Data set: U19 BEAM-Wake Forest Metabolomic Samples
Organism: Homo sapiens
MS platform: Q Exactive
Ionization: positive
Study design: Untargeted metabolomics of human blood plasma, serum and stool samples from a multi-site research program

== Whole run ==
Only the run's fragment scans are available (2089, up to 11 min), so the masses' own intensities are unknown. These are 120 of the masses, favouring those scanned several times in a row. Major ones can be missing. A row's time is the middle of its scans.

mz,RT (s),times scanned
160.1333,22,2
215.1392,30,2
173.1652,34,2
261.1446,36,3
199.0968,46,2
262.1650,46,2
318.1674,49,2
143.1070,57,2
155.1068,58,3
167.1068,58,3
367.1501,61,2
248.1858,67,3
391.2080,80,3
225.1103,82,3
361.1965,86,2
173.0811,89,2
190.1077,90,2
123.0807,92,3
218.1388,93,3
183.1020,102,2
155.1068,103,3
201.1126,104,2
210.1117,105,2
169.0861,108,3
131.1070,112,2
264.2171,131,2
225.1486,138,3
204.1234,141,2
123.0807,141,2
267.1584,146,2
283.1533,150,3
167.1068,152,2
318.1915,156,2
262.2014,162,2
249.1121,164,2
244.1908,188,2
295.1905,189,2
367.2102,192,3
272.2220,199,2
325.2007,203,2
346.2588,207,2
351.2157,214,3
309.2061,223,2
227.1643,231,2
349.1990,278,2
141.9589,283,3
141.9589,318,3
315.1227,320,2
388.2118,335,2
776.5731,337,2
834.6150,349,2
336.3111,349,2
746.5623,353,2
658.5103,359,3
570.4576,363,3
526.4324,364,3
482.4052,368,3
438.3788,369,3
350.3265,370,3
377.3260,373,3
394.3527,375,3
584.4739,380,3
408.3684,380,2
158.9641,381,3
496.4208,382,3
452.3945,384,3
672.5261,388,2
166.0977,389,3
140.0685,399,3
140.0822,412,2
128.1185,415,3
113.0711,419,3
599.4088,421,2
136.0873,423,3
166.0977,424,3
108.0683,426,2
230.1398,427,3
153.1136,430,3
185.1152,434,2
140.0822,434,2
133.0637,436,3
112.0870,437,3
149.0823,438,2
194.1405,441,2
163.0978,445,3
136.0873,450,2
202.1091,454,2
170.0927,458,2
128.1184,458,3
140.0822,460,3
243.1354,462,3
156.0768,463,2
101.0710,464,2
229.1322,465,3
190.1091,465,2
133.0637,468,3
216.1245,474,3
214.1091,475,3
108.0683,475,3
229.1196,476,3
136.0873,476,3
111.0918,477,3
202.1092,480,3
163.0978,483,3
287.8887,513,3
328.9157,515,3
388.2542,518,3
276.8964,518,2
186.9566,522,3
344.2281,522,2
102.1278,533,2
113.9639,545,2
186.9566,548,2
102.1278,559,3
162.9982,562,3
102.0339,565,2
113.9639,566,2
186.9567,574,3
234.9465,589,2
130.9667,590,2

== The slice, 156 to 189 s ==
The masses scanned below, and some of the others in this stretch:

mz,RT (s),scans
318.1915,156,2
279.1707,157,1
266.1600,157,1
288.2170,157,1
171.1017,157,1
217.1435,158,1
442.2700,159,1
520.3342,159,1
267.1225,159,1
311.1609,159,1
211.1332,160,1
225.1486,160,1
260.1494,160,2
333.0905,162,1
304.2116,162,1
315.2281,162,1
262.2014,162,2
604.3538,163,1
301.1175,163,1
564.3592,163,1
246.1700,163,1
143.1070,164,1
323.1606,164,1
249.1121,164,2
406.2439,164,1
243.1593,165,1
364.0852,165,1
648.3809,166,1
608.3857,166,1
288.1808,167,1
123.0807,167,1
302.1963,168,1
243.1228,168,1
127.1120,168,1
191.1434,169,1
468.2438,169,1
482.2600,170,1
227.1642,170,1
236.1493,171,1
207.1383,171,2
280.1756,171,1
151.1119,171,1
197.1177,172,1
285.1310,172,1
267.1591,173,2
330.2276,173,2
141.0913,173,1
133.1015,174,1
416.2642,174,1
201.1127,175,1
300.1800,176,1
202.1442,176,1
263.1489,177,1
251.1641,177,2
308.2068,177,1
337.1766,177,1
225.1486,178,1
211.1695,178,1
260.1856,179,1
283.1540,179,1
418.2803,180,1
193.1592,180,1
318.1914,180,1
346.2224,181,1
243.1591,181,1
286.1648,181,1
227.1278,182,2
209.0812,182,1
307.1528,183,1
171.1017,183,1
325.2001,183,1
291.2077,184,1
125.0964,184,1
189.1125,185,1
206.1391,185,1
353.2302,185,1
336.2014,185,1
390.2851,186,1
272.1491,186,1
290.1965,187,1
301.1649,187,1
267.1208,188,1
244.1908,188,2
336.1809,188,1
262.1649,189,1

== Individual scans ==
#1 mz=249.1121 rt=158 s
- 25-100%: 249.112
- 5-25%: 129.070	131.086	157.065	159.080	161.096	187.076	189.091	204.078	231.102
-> Ion formula C14H17O4+; adduct and structure open.
Peaks:
249.112 = C14H17O4+ (precursor)
231.102 = C14H15O3+ (loss of H2O)
204.078 = C12H12O3+•
189.091 = C12H13O2+ (loss of C2H4O2)
187.076 = C12H11O2+ (loss of C2H6O2)
161.096 = C11H13O+ (loss of C3H4O3)
159.080 = C11H11O+ (loss of C3H6O3)
157.065 = C11H9O+ (loss of C3H8O3)
131.086 = C10H11+
129.070 = C10H9+

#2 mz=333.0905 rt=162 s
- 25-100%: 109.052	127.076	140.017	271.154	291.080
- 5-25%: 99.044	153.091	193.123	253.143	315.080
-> Ion C16H17N2O4S+, likely [M+H]+ of C16H16N2O4S; structure open.
Structure candidates for C16H16N2O4S [M+H]+, most likely first:
Acedapsone, CC(=O)Nc1ccc(S(=O)(=O)c2ccc(NC(C)=O)cc2)cc1 0.10
something else 0.90
Peaks:
315.080 = C16H15N2O3S+ (loss of H2O)
291.080 = C14H15N2O3S+ (loss of C2H2O)
153.091 = C9H13O2+
140.017 = C6H6NOS+
127.076 = C7H11O2+
109.052 = C6H7NO+•
99.044 = C5H7O2+

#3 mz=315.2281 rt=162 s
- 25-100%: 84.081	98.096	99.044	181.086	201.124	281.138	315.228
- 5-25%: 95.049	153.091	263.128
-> Tentative composition C16H31N2O4+.
Peaks:
315.228 = C16H31N2O4+ (precursor)
201.124 = C9H17N2O3+
153.091 = C9H13O2+
99.044 = C5H7O2+
98.096 = C6H12N+
95.049 = C6H7O+
84.081 = C5H10N+

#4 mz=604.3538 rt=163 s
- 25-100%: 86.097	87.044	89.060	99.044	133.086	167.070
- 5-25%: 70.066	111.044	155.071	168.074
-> Tentative composition C26H54NO14+.
Peaks:
167.070 = C9H11O3+
155.071 = C8H11O3+
133.086 = C6H13O3+
111.044 = C6H7O2+
99.044 = C5H7O2+
89.060 = C4H9O2+
87.044 = C4H7O2+

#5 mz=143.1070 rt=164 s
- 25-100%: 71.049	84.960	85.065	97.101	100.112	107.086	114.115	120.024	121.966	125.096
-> Tentative composition C8H15O2+.

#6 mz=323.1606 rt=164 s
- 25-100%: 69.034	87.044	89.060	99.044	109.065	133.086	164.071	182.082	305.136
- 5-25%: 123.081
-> Tentative composition C16H23N2O5+.
Peaks:
182.082 = C9H12NO3+
164.071 = C9H10NO2+
133.086 = C6H13O3+
123.081 = C8H11O+
109.065 = C7H9O+
99.044 = C5H7O2+
89.060 = C4H9O2+
87.044 = C4H7O2+
69.034 = C4H5O+

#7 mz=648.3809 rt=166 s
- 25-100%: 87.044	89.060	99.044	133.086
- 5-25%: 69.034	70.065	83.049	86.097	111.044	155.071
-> Ion C28H58NO15+, likely [M+NH4]+ of C28H54O15; structure open.
Peaks:
155.071 = C8H11O3+
133.086 = C6H13O3+
111.044 = C6H7O2+
99.044 = C5H7O2+
89.060 = C4H9O2+
87.044 = C4H7O2+
83.049 = C5H7O+
69.034 = C4H5O+

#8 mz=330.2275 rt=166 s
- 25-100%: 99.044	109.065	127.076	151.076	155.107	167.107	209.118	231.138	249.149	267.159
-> Ion C17H32NO5+, likely [M+NH4]+ of C17H28O5; structure open.
Structure candidates for C17H28O5 [M+NH4]+, most likely first:
Arteether, CCOC1OC2OC3(C)CCC4C(C)CCC(C1C)C24OO3 0.23
something else 0.77
Peaks:
267.159 = C15H23O4+
249.149 = C15H21O3+
231.138 = C15H19O2+
167.107 = C10H15O2+
155.107 = C9H15O2+
151.076 = C9H11O2+
127.076 = C7H11O2+
109.065 = C7H9O+
99.044 = C5H7O2+

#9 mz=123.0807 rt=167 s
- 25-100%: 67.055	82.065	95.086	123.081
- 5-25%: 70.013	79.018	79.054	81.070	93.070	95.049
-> Ion C8H11O+, likely [M+H]+ of C8H10O; structure open.
Peaks:
123.081 = C8H11O+ (precursor)
95.086 = C7H11+ (loss of CO)
95.049 = C6H7O+ (loss of C2H4)
93.070 = C7H9+ (loss of CH2O)
81.070 = C6H9+ (loss of C2H2O)
79.054 = C6H7+ (loss of C2H4O)
79.018 = C5H3O+ (loss of C3H8)
67.055 = C5H7+ (loss of C3H4O)

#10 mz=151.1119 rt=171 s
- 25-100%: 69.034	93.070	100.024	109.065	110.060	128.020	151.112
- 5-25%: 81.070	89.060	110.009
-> Ion formula C10H15O+; adduct and structure open. Much of the strong signal is not assigned to this ion.

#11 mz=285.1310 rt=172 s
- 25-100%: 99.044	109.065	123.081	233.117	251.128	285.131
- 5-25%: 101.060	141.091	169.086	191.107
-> Tentative composition C12H22NaO6+. This ion alone may not settle the call.
Peaks:
285.131 = C12H22NaO6+ (precursor)
191.107 = C12H15O2+
169.086 = C9H13O3+
141.091 = C8H13O2+
123.081 = C8H11O+
109.065 = C7H9O+
101.060 = C5H9O2+
99.044 = C5H7O2+

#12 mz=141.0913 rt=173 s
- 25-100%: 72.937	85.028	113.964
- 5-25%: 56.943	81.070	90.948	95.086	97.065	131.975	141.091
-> Tentative composition C8H13O2+. Much of the strong signal is not assigned to this ion.

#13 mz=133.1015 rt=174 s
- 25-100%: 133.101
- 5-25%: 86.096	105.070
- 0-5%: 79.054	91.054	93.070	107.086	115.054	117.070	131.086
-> Precursor loses C2H4 to 105.070, C3H6 to 91.054. Fragments with one fitting formula: 131.086 C10H11+, 117.070 C9H9+, 107.086 C8H11+, 105.070 C8H9+, 93.070 C7H9+, 91.054 C7H7+, 79.054 C6H7+. Possible markers: 91.054 (benzyl or tropylium). Formula: undetermined. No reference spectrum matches.

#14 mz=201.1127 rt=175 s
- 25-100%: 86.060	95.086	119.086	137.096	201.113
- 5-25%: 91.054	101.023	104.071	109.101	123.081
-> Ion C10H17O4+, likely [M+H]+ of C10H16O4; structure open.
Peaks:
201.113 = C10H17O4+ (precursor)
137.096 = C9H13O+ (loss of CH2O2 + H2O)
123.081 = C8H11O+ (loss of C2H6O3)
119.086 = C9H11+
109.101 = C8H13+ (loss of C2H4O4)
101.023 = C4H5O3+
95.086 = C7H11+
91.054 = C7H7+

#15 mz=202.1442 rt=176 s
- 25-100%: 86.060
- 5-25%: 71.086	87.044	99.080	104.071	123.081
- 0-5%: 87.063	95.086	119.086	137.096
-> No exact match. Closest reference: GABA-C12:0, CCCCCCCCCCCC(=O)NCCCC(=O)O ([M+H]+ 286.2377), shifted by -84.0939 (-C6H12). Ion C10H20NO3+, neutral C10H19NO3. Treat the relationship as a lead only.
Peaks:
123.081 = C8H11O+
104.071 = C4H10NO2+ (loss of C6H10O)
99.080 = C6H11O+
95.086 = C7H11+
87.044 = C4H7O2+
86.060 = C4H8NO+
71.086 = C5H11+

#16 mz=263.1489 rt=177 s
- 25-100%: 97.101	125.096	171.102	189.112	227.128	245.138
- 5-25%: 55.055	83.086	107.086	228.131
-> C12H22O6, [M+H]+: MG 9:1;O2 or an isomer (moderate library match).
Peaks:
245.138 = C12H21O5+ (loss of H2O)
227.128 = C12H19O4+ (loss of 2 H2O)
189.112 = C9H17O4+ (loss of C3H6O2)
171.102 = C9H15O3+ (loss of C3H8O3)
125.096 = C8H13O+
107.086 = C8H11+
97.101 = C7H13+
83.086 = C6H11+
55.055 = C4H7+

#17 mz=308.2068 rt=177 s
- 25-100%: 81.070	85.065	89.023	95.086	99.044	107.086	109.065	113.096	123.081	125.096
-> Tentative composition C14H30NO6+.
Peaks:
125.096 = C8H13O+
123.081 = C8H11O+
113.096 = C7H13O+
109.065 = C7H9O+
107.086 = C8H11+
99.044 = C5H7O2+
95.086 = C7H11+
89.023 = C3H5O3+
85.065 = C5H9O+
81.070 = C6H9+

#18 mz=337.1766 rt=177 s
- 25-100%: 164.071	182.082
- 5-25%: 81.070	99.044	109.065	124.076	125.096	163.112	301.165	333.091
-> Ion C17H25N2O5+, likely [M+H]+ of C17H24N2O5; structure open. This scan alone may not settle the call.
Peaks:
182.082 = C9H12NO3+
164.071 = C9H10NO2+
163.112 = C11H15O+
125.096 = C8H13O+
124.076 = C7H10NO+
109.065 = C7H9O+
99.044 = C5H7O2+
81.070 = C6H9+

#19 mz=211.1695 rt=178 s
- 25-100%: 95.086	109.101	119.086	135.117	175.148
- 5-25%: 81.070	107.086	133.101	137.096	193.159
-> Ion formula C13H23O2+; adduct and structure open.
Peaks:
193.159 = C13H21O+ (loss of H2O)
175.148 = C13H19+ (loss of 2 H2O)
137.096 = C9H13O+ (loss of C4H10O)
135.117 = C10H15+ (loss of C3H8O2)
133.101 = C10H13+
109.101 = C8H13+
107.086 = C8H11+
95.086 = C7H11+
81.070 = C6H9+

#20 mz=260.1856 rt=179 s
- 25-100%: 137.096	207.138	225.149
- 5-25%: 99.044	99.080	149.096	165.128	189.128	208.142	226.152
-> Ion C13H26NO4+, likely [M+NH4]+ of C13H22O4; structure open.
Peaks:
225.149 = C13H21O3+ (loss of H2O + NH3)
207.138 = C13H19O2+ (loss of 2 H2O + NH3)
189.128 = C13H17O+
165.128 = C11H17O+
149.096 = C10H13O+
137.096 = C9H13O+
99.080 = C6H11O+
99.044 = C5H7O2+

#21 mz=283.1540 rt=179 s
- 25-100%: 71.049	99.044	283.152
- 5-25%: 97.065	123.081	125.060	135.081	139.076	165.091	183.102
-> Ion formula C15H23O5+; adduct and structure open.
Peaks:
283.152 = C15H23O5+ (precursor)
183.102 = C10H15O3+
165.091 = C10H13O2+
139.076 = C8H11O2+
135.081 = C9H11O+
125.060 = C7H9O2+
123.081 = C8H11O+
99.044 = C5H7O2+
97.065 = C6H9O+
71.049 = C4H7O+

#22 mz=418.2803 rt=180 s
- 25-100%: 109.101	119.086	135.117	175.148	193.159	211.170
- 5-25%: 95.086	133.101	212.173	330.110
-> Ion C21H40NO7+, likely [M+NH4]+ of C21H36O7; structure open.
Peaks:
211.170 = C13H23O2+
193.159 = C13H21O+
175.148 = C13H19+
135.117 = C10H15+
133.101 = C10H13+
119.086 = C9H11+
109.101 = C8H13+
95.086 = C7H11+

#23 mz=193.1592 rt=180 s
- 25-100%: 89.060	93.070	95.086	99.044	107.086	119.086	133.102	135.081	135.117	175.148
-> Ion formula C13H21O+; adduct and structure open.
Peaks:
175.148 = C13H19+ (loss of H2O)
135.117 = C10H15+ (loss of C3H6O)
135.081 = C9H11O+ (loss of C4H10)
133.102 = C10H13+ (loss of C3H8O)
119.086 = C9H11+ (loss of C4H10O)
107.086 = C8H11+ (loss of C5H10O)
95.086 = C7H11+ (loss of C6H10O)
93.070 = C7H9+

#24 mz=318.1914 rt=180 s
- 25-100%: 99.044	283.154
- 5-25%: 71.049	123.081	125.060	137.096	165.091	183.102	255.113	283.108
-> Ion C15H28NO6+, likely [M+NH4]+ of C15H24O6; structure open.
Peaks:
283.154 = C15H23O5+ (loss of H2O + NH3)
183.102 = C10H15O3+
165.091 = C10H13O2+
137.096 = C9H13O+
125.060 = C7H9O2+
123.081 = C8H11O+
99.044 = C5H7O2+
71.049 = C4H7O+

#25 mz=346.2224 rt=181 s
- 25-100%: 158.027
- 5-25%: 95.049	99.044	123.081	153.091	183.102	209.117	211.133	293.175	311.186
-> Ion C17H32NO6+, likely [M+NH4]+ of C17H28O6; structure open.
Peaks:
311.186 = C17H27O5+ (loss of H2O + NH3)
293.175 = C17H25O4+ (loss of 2 H2O + NH3)
211.133 = C12H19O3+
183.102 = C10H15O3+
153.091 = C9H13O2+
123.081 = C8H11O+
99.044 = C5H7O2+
95.049 = C6H7O+

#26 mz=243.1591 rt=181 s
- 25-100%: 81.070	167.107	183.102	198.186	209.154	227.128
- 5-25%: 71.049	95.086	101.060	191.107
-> Ion C13H23O4+, likely [M+H]+ of C13H22O4; structure open.
Peaks:
227.128 = C12H19O4+ (loss of CH4)
191.107 = C12H15O2+
183.102 = C10H15O3+ (loss of C3H8O)
167.107 = C10H15O2+ (loss of C3H8O2)
101.060 = C5H9O2+
95.086 = C7H11+
81.070 = C6H9+
71.049 = C4H7O+

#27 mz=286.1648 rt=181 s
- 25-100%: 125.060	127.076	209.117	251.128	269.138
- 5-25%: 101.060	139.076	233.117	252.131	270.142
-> Ion C14H24NO5+, likely [M+NH4]+ of C14H20O5; structure open.
Peaks:
269.138 = C14H21O5+ (loss of NH3)
251.128 = C14H19O4+ (loss of H2O + NH3)
233.117 = C14H17O3+ (loss of 2 H2O + NH3)
209.117 = C12H17O3+ (loss of C2H7NO2)
139.076 = C8H11O2+
127.076 = C7H11O2+
125.060 = C7H9O2+
101.060 = C5H9O2+

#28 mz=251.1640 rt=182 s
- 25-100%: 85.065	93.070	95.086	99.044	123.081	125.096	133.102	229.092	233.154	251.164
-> Ion formula C15H23O3+; adduct and structure open.
Peaks:
251.164 = C15H23O3+ (precursor)
233.154 = C15H21O2+ (loss of H2O)
133.102 = C10H13+
125.096 = C8H13O+
123.081 = C8H11O+
99.044 = C5H7O2+
95.086 = C7H11+
93.070 = C7H9+
85.065 = C5H9O+

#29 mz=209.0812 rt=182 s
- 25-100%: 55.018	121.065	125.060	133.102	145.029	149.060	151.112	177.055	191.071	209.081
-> Ion formula C11H13O4+; adduct and structure open.
Peaks:
209.081 = C11H13O4+ (precursor)
191.071 = C11H11O3+ (loss of H2O)
177.055 = C10H9O3+ (loss of CH4O)
149.060 = C9H9O2+ (loss of C2H4O2)
145.029 = C9H5O2+
125.060 = C7H9O2+ (loss of C4H4O2)
121.065 = C8H9O+ (loss of C3H4O3)
55.018 = C3H3O+

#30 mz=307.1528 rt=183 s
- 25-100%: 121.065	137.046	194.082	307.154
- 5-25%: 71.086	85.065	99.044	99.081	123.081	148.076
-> Fragments with one fitting formula: 137.046 C5H5N4O+, 123.081 C8H11O+, 121.065 C8H9O+, 99.081 C6H11O+, 99.044 C5H7O2+, 85.065 C5H9O+, 71.086 C5H11+. Formula: undetermined. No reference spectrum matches.

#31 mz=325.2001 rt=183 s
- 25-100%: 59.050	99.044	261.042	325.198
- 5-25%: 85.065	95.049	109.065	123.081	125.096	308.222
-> Fragments with one fitting formula: 125.096 C8H13O+, 123.081 C8H11O+, 109.065 C7H9O+, 99.044 C5H7O2+, 95.049 C6H7O+, 85.065 C5H9O+, 59.050 C3H7O+. Formula: undetermined. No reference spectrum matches.

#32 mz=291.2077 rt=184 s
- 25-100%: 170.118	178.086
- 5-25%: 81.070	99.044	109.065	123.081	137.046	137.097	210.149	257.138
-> Tentative composition C17H27N2O2+. This scan alone may not settle the call.
Peaks:
210.149 = C12H20NO2+ (loss of C5H7N)
178.086 = C10H12NO2+
170.118 = C9H16NO2+
137.097 = C9H13O+
123.081 = C8H11O+
109.065 = C7H9O+
99.044 = C5H7O2+
81.070 = C6H9+

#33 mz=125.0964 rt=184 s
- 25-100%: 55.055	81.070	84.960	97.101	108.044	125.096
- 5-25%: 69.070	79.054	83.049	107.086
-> Ion C8H13O+, likely [M+H]+ of C8H12O; structure open.
Peaks:
125.096 = C8H13O+ (precursor)
107.086 = C8H11+ (loss of H2O)
97.101 = C7H13+ (loss of CO)
83.049 = C5H7O+ (loss of C3H6)
81.070 = C6H9+ (loss of C2H4O)
79.054 = C6H7+ (loss of C2H6O)
69.070 = C5H9+ (loss of C3H4O)
55.055 = C4H7+ (loss of C4H6O)

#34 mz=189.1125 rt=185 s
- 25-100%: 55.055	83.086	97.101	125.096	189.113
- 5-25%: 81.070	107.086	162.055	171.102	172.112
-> [M+H]+ of Azelaic acid (C9H16O4); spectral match. O=C(O)CCCCCCCC(=O)O Shorthand FA 9:1;O2. No standard was run, so an isomer is possible.
Peaks:
189.113 = C9H17O4+ (precursor)
171.102 = C9H15O3+ (loss of H2O)
125.096 = C8H13O+ (loss of CH2O2 + H2O)
107.086 = C8H11+
97.101 = C7H13+ (loss of C2H4O4)
83.086 = C6H11+
81.070 = C6H9+
55.055 = C4H7+

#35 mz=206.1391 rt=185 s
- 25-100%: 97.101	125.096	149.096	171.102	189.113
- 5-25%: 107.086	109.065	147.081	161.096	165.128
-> Comes out with scan 34, and together they fit one molecule, C9H16O4, as [M+H]+ there and [M+NH4]+ here. So this ion is probably C9H20NO4+.
Structure candidates for C9H16O4 [M+NH4]+, most likely first:
Azelaic acid, O=C(O)CCCCCCCC(=O)O 0.24
something else 0.76
Peaks:
189.113 = C9H17O4+ (loss of NH3)
171.102 = C9H15O3+ (loss of H2O + NH3)
125.096 = C8H13O+
109.065 = C7H9O+
107.086 = C8H11+
97.101 = C7H13+

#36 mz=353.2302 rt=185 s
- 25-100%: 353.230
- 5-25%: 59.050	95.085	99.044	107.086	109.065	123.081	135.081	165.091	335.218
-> Fragments with one fitting formula: 135.081 C9H11O+, 123.081 C8H11O+, 109.065 C7H9O+, 107.086 C8H11+, 99.044 C5H7O2+, 95.085 C7H11+, 59.050 C3H7O+. Tentative formulas, best first: C18H34NaO5+ 0.45. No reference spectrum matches.

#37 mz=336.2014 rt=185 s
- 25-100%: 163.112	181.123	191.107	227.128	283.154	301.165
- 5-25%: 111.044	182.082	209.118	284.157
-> Tentatively the lipid MG 12:2;O3 (C15H26O7, [M+NH4]+).
Peaks:
301.165 = C15H25O6+ (loss of H2O + NH3)
283.154 = C15H23O5+ (loss of 2 H2O + NH3)
227.128 = C12H19O4+
209.118 = C12H17O3+
191.107 = C12H15O2+
182.082 = C9H12NO3+
181.123 = C11H17O2+
163.112 = C11H15O+
111.044 = C6H7O2+

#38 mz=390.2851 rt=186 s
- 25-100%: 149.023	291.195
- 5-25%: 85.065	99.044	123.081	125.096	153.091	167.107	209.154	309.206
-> Tentative composition C20H40NO6+. This scan alone may not settle the call.
Peaks:
309.206 = C18H29O4+
291.195 = C18H27O3+
209.154 = C13H21O2+
167.107 = C10H15O2+
153.091 = C9H13O2+
149.023 = C8H5O3+
125.096 = C8H13O+
123.081 = C8H11O+
99.044 = C5H7O2+
85.065 = C5H9O+

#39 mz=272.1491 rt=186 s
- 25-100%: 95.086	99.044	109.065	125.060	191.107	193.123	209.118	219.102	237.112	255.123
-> Ion formula C13H22NO5+; adduct and structure open.
Peaks:
255.123 = C13H19O5+ (loss of NH3)
237.112 = C13H17O4+ (loss of H2O + NH3)
219.102 = C13H15O3+ (loss of 2 H2O + NH3)
209.118 = C12H17O3+ (loss of CH5NO2)
193.123 = C12H17O2+ (loss of CH5NO3)
191.107 = C12H15O2+
125.060 = C7H9O2+
109.065 = C7H9O+
99.044 = C5H7O2+
95.086 = C7H11+

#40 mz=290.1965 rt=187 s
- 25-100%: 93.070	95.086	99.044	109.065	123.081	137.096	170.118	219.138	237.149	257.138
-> Ion formula C14H28NO5+; adduct and structure open.
Peaks:
237.149 = C14H21O3+ (loss of 2 H2O + NH3)
219.138 = C14H19O2+
170.118 = C9H16NO2+
137.096 = C9H13O+
123.081 = C8H11O+
109.065 = C7H9O+
99.044 = C5H7O2+
95.086 = C7H11+
93.070 = C7H9+

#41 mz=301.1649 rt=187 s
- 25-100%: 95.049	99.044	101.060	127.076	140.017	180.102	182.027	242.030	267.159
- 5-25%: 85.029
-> Tentative composition C15H25O6+.
Structure candidates for C15H24O6 [M+H]+, most likely first:
C=CCOC1C(C2COC(C)(C)O2)OC2OC(C)(C)OC21 0.38
CC=COC1C(C2COC(C)(C)O2)OC2OC(C)(C)OC21 0.09
something else 0.53
Peaks:
127.076 = C7H11O2+
101.060 = C5H9O2+
99.044 = C5H7O2+
95.049 = C6H7O+
85.029 = C4H5O2+

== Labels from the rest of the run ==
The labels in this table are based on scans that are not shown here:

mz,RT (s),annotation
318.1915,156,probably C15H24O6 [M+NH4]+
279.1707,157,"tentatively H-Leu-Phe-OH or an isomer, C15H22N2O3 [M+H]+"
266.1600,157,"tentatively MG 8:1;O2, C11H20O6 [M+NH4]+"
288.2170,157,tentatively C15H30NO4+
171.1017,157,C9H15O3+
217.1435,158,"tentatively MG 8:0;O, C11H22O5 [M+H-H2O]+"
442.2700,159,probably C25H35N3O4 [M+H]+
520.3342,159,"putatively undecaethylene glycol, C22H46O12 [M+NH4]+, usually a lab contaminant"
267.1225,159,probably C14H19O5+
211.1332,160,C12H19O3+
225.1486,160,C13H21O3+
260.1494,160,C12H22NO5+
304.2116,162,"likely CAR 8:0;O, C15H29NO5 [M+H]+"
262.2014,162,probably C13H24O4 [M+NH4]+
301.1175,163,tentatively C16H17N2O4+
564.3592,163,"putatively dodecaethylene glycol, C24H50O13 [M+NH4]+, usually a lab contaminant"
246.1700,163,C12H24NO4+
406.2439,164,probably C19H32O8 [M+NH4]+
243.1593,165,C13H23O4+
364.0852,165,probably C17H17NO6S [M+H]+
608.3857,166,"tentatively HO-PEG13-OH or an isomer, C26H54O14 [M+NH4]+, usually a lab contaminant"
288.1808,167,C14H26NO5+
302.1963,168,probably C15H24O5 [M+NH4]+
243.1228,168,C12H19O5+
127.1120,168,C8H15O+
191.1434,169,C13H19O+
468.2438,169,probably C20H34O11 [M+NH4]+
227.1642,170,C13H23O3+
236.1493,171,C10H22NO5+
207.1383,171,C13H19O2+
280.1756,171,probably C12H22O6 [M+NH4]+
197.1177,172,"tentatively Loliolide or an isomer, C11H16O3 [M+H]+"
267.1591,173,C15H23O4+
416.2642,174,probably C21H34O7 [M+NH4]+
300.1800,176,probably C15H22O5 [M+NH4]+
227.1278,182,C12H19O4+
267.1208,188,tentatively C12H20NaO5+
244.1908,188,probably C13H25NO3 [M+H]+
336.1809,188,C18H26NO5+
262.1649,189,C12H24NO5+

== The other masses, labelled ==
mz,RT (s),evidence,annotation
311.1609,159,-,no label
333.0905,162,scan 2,probably C16H16N2O4S [M+H]+
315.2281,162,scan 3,tentatively C16H31N2O4+
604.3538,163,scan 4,tentatively C26H54NO14+
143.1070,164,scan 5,tentatively C8H15O2+
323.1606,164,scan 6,tentatively C16H23N2O5+
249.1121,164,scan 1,C14H17O4+
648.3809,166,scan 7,probably C28H54O15 [M+NH4]+
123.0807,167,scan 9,probably C8H10O [M+H]+
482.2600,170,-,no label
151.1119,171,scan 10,probably C10H15O+ (the spectrum may be mixed)
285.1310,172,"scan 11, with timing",probably [M+Na]+ of the molecule that gives 263.1489 (tentatively MG 9:1;O2 or an isomer)
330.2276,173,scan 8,probably C17H28O5 [M+NH4]+
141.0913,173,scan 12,tentatively C8H13O2+ (the spectrum may be mixed)
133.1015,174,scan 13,no label
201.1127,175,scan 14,probably C10H16O4 [M+H]+
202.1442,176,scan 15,probably C10H19NO3 [M+H]+
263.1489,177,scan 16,"tentatively MG 9:1;O2 or an isomer, C12H22O6 [M+H]+"
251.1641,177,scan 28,C15H23O3+
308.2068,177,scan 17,tentatively C14H30NO6+
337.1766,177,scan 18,probably C17H24N2O5 [M+H]+
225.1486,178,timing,probably [M+H-H2O]+ of the molecule that gives 260.1856 (C13H22O4)
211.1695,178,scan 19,C13H23O2+
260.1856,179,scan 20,probably C13H22O4 [M+NH4]+
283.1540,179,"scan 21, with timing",probably [M+H-H2O]+ of the molecule that gives 318.1914 (C15H24O6)
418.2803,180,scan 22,probably C21H36O7 [M+NH4]+
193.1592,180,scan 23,C13H21O+
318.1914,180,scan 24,probably C15H24O6 [M+NH4]+
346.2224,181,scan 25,probably C17H28O6 [M+NH4]+
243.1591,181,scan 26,probably C13H22O4 [M+H]+
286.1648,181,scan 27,probably C14H20O5 [M+NH4]+
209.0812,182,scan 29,C11H13O4+
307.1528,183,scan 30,no label
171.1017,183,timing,probably [M+H-H2O]+ of the molecule that gives 189.1125 (putatively Azelaic acid)
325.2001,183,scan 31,no label
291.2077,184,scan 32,tentatively C17H27N2O2+
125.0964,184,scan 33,probably C8H12O [M+H]+
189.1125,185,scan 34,"putatively Azelaic acid, C9H16O4 [M+H]+"
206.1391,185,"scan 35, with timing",probably [M+NH4]+ of the molecule that gives 189.1125 (putatively Azelaic acid)
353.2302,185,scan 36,no label
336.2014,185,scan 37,"tentatively MG 12:2;O3, C15H26O7 [M+NH4]+"
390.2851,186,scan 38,tentatively C20H40NO6+
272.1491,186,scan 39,C13H22NO5+
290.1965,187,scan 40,C14H28NO5+
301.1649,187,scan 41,tentatively C15H25O6+

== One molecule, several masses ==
- At 177 s, 2 masses probably come from one molecule, tentatively MG 9:1;O2 or an isomer (C12H22O6): 263.1489 [M+H]+ and 285.1310 [M+Na]+.
- At 179 s, 2 masses probably come from one molecule, C13H22O4: 260.1856 [M+NH4]+ and 225.1486 [M+H-H2O]+.
- At 180 s, 2 masses probably come from one molecule, C15H24O6: 318.1914 [M+NH4]+ and 283.1540 [M+H-H2O]+.
- At 185 s, 3 masses probably come from one molecule, putatively Azelaic acid (C9H16O4): 189.1125 [M+H]+, 206.1391 [M+NH4]+ and 171.1017 [M+H-H2O]+.